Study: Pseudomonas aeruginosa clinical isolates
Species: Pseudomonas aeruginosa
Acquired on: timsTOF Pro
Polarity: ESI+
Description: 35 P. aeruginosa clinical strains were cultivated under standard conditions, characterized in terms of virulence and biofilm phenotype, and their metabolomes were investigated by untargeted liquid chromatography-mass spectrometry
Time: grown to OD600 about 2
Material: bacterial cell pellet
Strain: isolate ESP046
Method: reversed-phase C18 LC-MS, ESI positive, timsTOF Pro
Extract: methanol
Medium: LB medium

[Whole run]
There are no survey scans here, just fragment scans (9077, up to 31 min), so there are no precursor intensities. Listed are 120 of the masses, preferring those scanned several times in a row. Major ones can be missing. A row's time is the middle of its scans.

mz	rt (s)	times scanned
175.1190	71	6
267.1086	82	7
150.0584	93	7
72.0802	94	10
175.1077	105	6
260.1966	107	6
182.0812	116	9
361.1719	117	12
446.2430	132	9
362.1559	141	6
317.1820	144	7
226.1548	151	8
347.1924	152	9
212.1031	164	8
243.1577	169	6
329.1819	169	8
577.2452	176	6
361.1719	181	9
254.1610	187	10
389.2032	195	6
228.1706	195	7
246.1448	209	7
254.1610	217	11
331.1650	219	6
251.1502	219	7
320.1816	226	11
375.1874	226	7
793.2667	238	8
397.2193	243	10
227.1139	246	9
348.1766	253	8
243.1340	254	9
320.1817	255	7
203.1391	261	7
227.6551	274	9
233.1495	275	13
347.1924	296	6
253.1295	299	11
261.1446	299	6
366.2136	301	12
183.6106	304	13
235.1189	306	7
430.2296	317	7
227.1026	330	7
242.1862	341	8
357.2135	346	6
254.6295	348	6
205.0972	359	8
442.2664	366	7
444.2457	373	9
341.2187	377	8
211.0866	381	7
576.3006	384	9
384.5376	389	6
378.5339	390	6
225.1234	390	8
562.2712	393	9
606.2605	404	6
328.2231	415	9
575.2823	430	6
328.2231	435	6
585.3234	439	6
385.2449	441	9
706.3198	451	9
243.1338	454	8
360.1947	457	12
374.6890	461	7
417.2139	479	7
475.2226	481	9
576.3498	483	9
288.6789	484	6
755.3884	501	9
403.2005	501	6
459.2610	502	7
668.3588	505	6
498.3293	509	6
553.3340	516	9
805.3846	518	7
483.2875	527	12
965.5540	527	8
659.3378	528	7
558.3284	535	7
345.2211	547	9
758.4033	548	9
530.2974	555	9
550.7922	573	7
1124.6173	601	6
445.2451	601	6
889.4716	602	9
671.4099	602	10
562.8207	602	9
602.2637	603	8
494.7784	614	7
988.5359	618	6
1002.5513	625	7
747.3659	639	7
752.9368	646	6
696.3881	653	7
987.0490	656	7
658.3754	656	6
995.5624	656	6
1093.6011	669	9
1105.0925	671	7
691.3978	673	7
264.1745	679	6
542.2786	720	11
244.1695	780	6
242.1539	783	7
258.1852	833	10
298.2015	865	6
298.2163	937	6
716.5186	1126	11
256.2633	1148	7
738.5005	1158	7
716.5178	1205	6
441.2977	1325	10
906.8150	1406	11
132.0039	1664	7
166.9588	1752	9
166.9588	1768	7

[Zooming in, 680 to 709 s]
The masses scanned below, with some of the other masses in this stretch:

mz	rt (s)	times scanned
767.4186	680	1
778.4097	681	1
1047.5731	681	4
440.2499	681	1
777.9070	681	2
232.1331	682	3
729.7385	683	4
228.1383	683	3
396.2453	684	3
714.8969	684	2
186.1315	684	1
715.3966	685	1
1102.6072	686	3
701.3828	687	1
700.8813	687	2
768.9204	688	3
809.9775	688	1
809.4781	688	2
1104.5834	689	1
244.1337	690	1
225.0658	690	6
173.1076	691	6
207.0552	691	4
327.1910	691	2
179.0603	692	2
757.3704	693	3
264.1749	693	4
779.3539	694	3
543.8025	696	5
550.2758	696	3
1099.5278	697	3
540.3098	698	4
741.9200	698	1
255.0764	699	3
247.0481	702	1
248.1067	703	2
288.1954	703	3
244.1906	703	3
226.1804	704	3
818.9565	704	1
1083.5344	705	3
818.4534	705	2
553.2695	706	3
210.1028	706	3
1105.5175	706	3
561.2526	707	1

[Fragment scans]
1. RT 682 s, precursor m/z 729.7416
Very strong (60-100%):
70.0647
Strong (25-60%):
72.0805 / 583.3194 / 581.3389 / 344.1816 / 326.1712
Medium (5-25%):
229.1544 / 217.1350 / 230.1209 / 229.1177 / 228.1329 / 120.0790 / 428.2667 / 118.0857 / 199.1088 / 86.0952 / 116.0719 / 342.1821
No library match. No formula scored well. Fragments with one fitting formula: 118.0857 C5H12NO2+, 72.0805 C4H10N+, 70.0647 C4H8N+.

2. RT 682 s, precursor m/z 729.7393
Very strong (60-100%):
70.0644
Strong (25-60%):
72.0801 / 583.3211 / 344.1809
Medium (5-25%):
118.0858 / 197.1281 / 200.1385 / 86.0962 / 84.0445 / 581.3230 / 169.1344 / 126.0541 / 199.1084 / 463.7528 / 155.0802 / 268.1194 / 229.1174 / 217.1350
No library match. No formula scored well. Fragments with one fitting formula: 169.1344 C9H17N2O+, 118.0858 C5H12NO2+, 86.0962 C5H12N+, 84.0445 C4H6NO+.

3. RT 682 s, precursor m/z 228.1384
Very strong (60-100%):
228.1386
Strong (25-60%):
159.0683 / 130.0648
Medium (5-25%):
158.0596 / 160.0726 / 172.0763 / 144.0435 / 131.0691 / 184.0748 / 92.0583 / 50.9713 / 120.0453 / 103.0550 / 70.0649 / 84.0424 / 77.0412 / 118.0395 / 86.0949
Ion C15H18NO+, likely [M+H]+ of C15H17NO; structure open. Confidence 0.78. Likely class: Quinolines and derivatives.
Structure candidates for C15H17NO [M+H]+, most likely first:
2-[(E)-3-methylpent-2-enyl]-1H-quinolin-4-one, CCC(C)=CCc1cc(=O)c2ccccc2[nH]1 0.15
2,2-dimethyl-1,3,4,10-tetrahydroacridin-9-one, CC1(C)CCc2[nH]c3ccccc3c(=O)c2C1 0.09
3,3-dimethyl-1,2,4,10-tetrahydroacridin-9-one, CC1(C)CCc2c([nH]c3ccccc3c2=O)C1 0.04
none of these 0.72
Peak assignments:
70.0649: C4H8N+ (loss of C11H10O)
103.0550: C8H7+ (loss of C7H11NO)
120.0453: C7H6NO+ (loss of C8H12)
130.0648: C9H8N+ (loss of C6H10O)
158.0596: C10H8NO+ (loss of C5H10)
159.0683: C10H9NO+•
172.0763: C11H10NO+ (loss of C4H8)
228.1386: C15H18NO+ precursor

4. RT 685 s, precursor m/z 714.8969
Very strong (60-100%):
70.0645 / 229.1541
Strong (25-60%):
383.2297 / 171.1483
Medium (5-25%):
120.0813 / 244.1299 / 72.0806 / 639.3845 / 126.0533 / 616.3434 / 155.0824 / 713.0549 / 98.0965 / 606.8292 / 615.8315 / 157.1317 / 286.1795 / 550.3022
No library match. No formula scored well. Fragments with one fitting formula: 120.0813 C8H10N+, 98.0965 C6H12N+, 72.0806 C4H10N+, 70.0645 C4H8N+.

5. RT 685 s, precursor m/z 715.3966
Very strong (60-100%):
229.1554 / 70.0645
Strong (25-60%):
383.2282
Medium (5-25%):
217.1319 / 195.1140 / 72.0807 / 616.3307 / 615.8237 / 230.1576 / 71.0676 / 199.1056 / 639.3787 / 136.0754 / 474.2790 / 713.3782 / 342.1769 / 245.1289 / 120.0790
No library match. No formula scored well. Fragments with one fitting formula: 72.0807 C4H10N+, 70.0645 C4H8N+.

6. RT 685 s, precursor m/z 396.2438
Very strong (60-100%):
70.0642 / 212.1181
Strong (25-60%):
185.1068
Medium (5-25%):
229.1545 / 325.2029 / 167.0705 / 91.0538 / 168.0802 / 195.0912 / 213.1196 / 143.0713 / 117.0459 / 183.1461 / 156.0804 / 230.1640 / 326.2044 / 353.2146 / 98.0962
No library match. No formula scored well. Fragments with one fitting formula: 156.0804 C11H10N+, 98.0962 C6H12N+, 91.0538 C7H7+.

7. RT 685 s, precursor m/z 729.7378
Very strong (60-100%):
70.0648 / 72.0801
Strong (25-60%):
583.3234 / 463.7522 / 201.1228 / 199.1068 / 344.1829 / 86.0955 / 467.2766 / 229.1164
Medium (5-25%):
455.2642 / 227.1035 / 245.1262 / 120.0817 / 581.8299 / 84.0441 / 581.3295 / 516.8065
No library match. No formula scored well. Fragments with one fitting formula: 84.0441 C4H6NO+, 70.0648 C4H8N+.

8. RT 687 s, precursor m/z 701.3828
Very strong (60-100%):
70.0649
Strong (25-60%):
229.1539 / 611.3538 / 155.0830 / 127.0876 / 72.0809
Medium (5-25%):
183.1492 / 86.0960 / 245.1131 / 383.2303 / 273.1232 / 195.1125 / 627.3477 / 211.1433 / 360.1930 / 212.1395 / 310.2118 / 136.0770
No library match. No formula scored well. Fragments with one fitting formula: 86.0960 C5H12N+, 72.0809 C4H10N+, 70.0649 C4H8N+.

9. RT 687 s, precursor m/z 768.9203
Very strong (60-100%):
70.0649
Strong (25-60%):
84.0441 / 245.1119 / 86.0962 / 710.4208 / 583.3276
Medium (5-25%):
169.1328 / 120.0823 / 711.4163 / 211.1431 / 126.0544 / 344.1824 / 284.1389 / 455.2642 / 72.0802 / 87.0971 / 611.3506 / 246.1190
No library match. No formula scored well. Fragments with one fitting formula: 86.0962 C5H12N+, 84.0441 C4H6NO+, 72.0802 C4H10N+, 70.0649 C4H8N+.

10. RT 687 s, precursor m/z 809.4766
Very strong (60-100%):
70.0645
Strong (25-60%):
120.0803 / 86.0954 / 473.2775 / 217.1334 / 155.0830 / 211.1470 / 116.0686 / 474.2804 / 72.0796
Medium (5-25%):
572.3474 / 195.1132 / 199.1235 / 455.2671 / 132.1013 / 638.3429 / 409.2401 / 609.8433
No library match. No formula scored well. Fragments with one fitting formula: 120.0803 C8H10N+, 70.0645 C4H8N+.

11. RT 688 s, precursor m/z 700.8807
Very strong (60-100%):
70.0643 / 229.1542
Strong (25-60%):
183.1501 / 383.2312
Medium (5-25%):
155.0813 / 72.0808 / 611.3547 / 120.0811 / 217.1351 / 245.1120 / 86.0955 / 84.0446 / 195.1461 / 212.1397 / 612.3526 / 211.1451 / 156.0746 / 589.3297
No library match. No formula scored well. Fragments with one fitting formula: 120.0811 C8H10N+, 84.0446 C4H6NO+, 72.0808 C4H10N+.

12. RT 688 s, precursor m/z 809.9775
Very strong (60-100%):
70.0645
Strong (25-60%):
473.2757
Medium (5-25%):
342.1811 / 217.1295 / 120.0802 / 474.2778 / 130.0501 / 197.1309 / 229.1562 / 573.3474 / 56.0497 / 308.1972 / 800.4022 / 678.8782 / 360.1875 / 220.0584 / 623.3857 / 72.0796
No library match. No formula scored well. Fragments with one fitting formula: 130.0501 C5H8NO3+, 120.0802 C8H10N+, 70.0645 C4H8N+, 56.0497 C3H6N+.

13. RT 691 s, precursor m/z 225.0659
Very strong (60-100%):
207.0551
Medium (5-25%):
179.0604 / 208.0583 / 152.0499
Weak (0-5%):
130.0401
Best structure, with high confidence: phenazine-1-carboxylic acid, O=C(O)c1cccc2nc3ccccc3nc12 (C13H8N2O2, [M+H]+). Confidence 0.94. Likely class: Diazanaphthalenes.
Structure candidates for C13H8N2O2 [M+H]+, most likely first:
phenazine-1-carboxylic acid, O=C(O)c1cccc2nc3ccccc3nc12 0.94
none of these 0.06
Peak assignments:
152.0499: C11H6N+ (loss of C2H3NO2)
179.0604: C12H7N2+ (loss of CH2O2)
207.0551: C13H7N2O+ (loss of H2O)

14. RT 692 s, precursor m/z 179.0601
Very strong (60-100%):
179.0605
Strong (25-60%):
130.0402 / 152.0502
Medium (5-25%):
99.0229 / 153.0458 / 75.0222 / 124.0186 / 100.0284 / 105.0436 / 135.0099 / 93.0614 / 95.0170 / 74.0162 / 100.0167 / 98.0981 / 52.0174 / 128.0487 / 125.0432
Tentative composition C12H7N2+. Possibly formed in the source.

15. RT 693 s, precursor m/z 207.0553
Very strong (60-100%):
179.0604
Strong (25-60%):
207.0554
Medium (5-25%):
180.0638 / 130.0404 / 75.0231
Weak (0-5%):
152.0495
Appears at about the same time as scan 13, and the two masses fit one molecule, C13H8N2O2, as [M+H]+ there and [M+H-H2O]+ here. So this ion is probably C13H7N2O+.
Peak assignments:
152.0495: C11H6N+ (loss of C2HNO)
179.0604: C12H7N2+ (loss of CO)
207.0554: C13H7N2O+ precursor

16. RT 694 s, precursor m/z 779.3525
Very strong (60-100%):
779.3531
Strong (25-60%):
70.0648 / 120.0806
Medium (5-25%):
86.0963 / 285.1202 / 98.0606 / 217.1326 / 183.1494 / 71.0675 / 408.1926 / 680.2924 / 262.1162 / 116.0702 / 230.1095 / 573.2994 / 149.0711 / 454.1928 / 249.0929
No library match. No formula scored well. Fragments with one fitting formula: 120.0806 C8H10N+, 116.0702 C5H10NO2+, 98.0606 C5H8NO+, 86.0963 C5H12N+, 70.0648 C4H8N+.

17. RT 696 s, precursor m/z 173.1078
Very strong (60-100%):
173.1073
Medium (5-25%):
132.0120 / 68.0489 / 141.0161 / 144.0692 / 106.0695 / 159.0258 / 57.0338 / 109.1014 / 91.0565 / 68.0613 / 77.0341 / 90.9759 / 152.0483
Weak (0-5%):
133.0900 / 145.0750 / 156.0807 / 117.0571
Tentative composition C11H13N2+.

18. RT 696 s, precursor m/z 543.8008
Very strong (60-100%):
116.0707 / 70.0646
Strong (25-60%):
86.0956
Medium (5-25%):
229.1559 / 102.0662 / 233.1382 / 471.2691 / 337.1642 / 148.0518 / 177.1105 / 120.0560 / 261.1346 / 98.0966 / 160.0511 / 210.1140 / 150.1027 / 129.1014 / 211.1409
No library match. No formula scored well. Fragments with one fitting formula: 150.1027 C8H12N3+, 116.0707 C5H10NO2+, 102.0662 C3H8N3O+, 98.0966 C6H12N+, 70.0646 C4H8N+.

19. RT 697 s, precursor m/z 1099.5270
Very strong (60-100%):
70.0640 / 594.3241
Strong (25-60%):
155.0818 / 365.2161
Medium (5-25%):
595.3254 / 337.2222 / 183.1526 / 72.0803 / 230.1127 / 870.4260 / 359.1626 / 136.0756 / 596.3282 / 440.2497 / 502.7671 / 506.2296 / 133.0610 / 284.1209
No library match. No formula scored well. Fragments with one fitting formula: 155.0818 C7H11N2O2+, 136.0756 C8H10NO+, 72.0803 C4H10N+.

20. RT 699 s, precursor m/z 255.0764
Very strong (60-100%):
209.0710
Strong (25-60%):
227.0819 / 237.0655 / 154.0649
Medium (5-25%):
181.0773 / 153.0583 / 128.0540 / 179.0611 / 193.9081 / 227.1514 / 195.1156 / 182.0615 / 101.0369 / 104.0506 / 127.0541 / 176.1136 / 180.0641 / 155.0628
Ion C14H11N2O3+, likely [M+H]+ of C14H10N2O3; structure open. A better scan would help confirm this. Confidence 0.79.
Peak assignments:
127.0541: C10H7+ (loss of C4H4N2O3)
153.0583: C11H7N+•
154.0649: C11H8N+ (loss of C3H3NO3)
179.0611: C12H7N2+ (loss of C2H4O3)
209.0710: C13H9N2O+ (loss of CH2O2)
227.0819: C13H11N2O2+ (loss of CO)
237.0655: C14H9N2O2+ (loss of H2O)

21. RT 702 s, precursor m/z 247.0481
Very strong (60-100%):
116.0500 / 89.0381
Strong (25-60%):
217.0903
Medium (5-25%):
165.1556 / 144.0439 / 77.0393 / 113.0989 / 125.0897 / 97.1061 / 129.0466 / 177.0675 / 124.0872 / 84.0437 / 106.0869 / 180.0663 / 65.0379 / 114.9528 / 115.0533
The ion is C13H8N2NaO2+. Another ion of the same compound would help confirm this.

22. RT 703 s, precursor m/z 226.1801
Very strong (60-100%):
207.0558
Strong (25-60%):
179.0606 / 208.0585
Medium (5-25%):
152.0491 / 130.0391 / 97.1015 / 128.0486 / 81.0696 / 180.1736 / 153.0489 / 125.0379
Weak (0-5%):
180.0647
The ion is C13H24NO2+. A better scan would help confirm this. Some main peaks are unassigned, so the spectrum may be mixed.

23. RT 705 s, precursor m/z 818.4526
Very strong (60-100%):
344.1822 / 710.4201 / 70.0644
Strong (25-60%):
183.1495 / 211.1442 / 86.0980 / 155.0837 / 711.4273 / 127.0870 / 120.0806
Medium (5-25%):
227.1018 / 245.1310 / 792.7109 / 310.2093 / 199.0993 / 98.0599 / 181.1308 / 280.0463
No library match. No formula scored well. Fragments with one fitting formula: 127.0870 C6H11N2O+, 120.0806 C8H10N+, 98.0599 C5H8NO+.

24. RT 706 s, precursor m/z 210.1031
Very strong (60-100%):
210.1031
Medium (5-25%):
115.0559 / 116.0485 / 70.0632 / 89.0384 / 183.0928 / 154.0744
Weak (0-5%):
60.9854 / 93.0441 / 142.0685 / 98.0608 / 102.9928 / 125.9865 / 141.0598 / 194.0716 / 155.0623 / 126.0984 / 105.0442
Tentative composition C13H12N3+. A better scan would help confirm this.

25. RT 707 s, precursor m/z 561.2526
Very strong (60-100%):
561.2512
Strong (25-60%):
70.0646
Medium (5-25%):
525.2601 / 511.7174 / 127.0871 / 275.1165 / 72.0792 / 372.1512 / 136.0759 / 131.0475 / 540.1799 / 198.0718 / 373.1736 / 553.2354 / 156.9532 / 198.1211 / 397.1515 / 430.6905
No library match. No formula scored well. Fragments with one fitting formula: 136.0759 C8H10NO+, 127.0871 C6H11N2O+, 70.0646 C4H8N+.

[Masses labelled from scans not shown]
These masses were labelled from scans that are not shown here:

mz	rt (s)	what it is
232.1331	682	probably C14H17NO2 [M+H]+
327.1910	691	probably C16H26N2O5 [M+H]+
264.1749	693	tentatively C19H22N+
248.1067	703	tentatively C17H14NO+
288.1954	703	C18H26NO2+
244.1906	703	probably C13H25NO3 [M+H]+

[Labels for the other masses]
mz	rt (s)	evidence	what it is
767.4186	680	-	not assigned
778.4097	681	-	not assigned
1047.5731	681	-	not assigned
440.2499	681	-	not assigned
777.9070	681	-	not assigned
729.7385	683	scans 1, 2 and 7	not assigned
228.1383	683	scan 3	probably C15H17NO [M+H]+
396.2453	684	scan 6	not assigned
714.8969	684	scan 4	not assigned
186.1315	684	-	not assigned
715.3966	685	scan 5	not assigned
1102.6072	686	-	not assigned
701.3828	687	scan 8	not assigned
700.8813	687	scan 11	not assigned
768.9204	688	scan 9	not assigned
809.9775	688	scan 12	not assigned
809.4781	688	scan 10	not assigned
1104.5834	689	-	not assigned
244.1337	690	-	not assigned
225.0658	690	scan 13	phenazine-1-carboxylic acid, C13H8N2O2 [M+H]+
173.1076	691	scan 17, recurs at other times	tentatively C11H13N2+ (perhaps background, or a peak's tail)
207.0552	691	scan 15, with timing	probably [M+H-H2O]+ of the molecule that gives 225.0658 (phenazine-1-carboxylic acid)
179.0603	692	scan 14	tentatively C12H7N2+
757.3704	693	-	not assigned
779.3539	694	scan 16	not assigned
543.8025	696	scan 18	not assigned
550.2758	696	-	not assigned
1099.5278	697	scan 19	not assigned
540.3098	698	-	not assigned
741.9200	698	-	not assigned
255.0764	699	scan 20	probably C14H10N2O3 [M+H]+
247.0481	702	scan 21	probably C13H8N2NaO2+
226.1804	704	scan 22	probably C13H24NO2+ (the spectrum may be mixed)
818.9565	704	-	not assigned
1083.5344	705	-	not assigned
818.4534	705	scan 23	not assigned
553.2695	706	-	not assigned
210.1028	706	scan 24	tentatively C13H12N3+
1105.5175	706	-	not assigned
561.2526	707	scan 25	not assigned

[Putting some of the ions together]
- At 690 s, 2 masses probably come from one molecule, phenazine-1-carboxylic acid (C13H8N2O2): 225.0658 [M+H]+ and 207.0552 [M+H-H2O]+.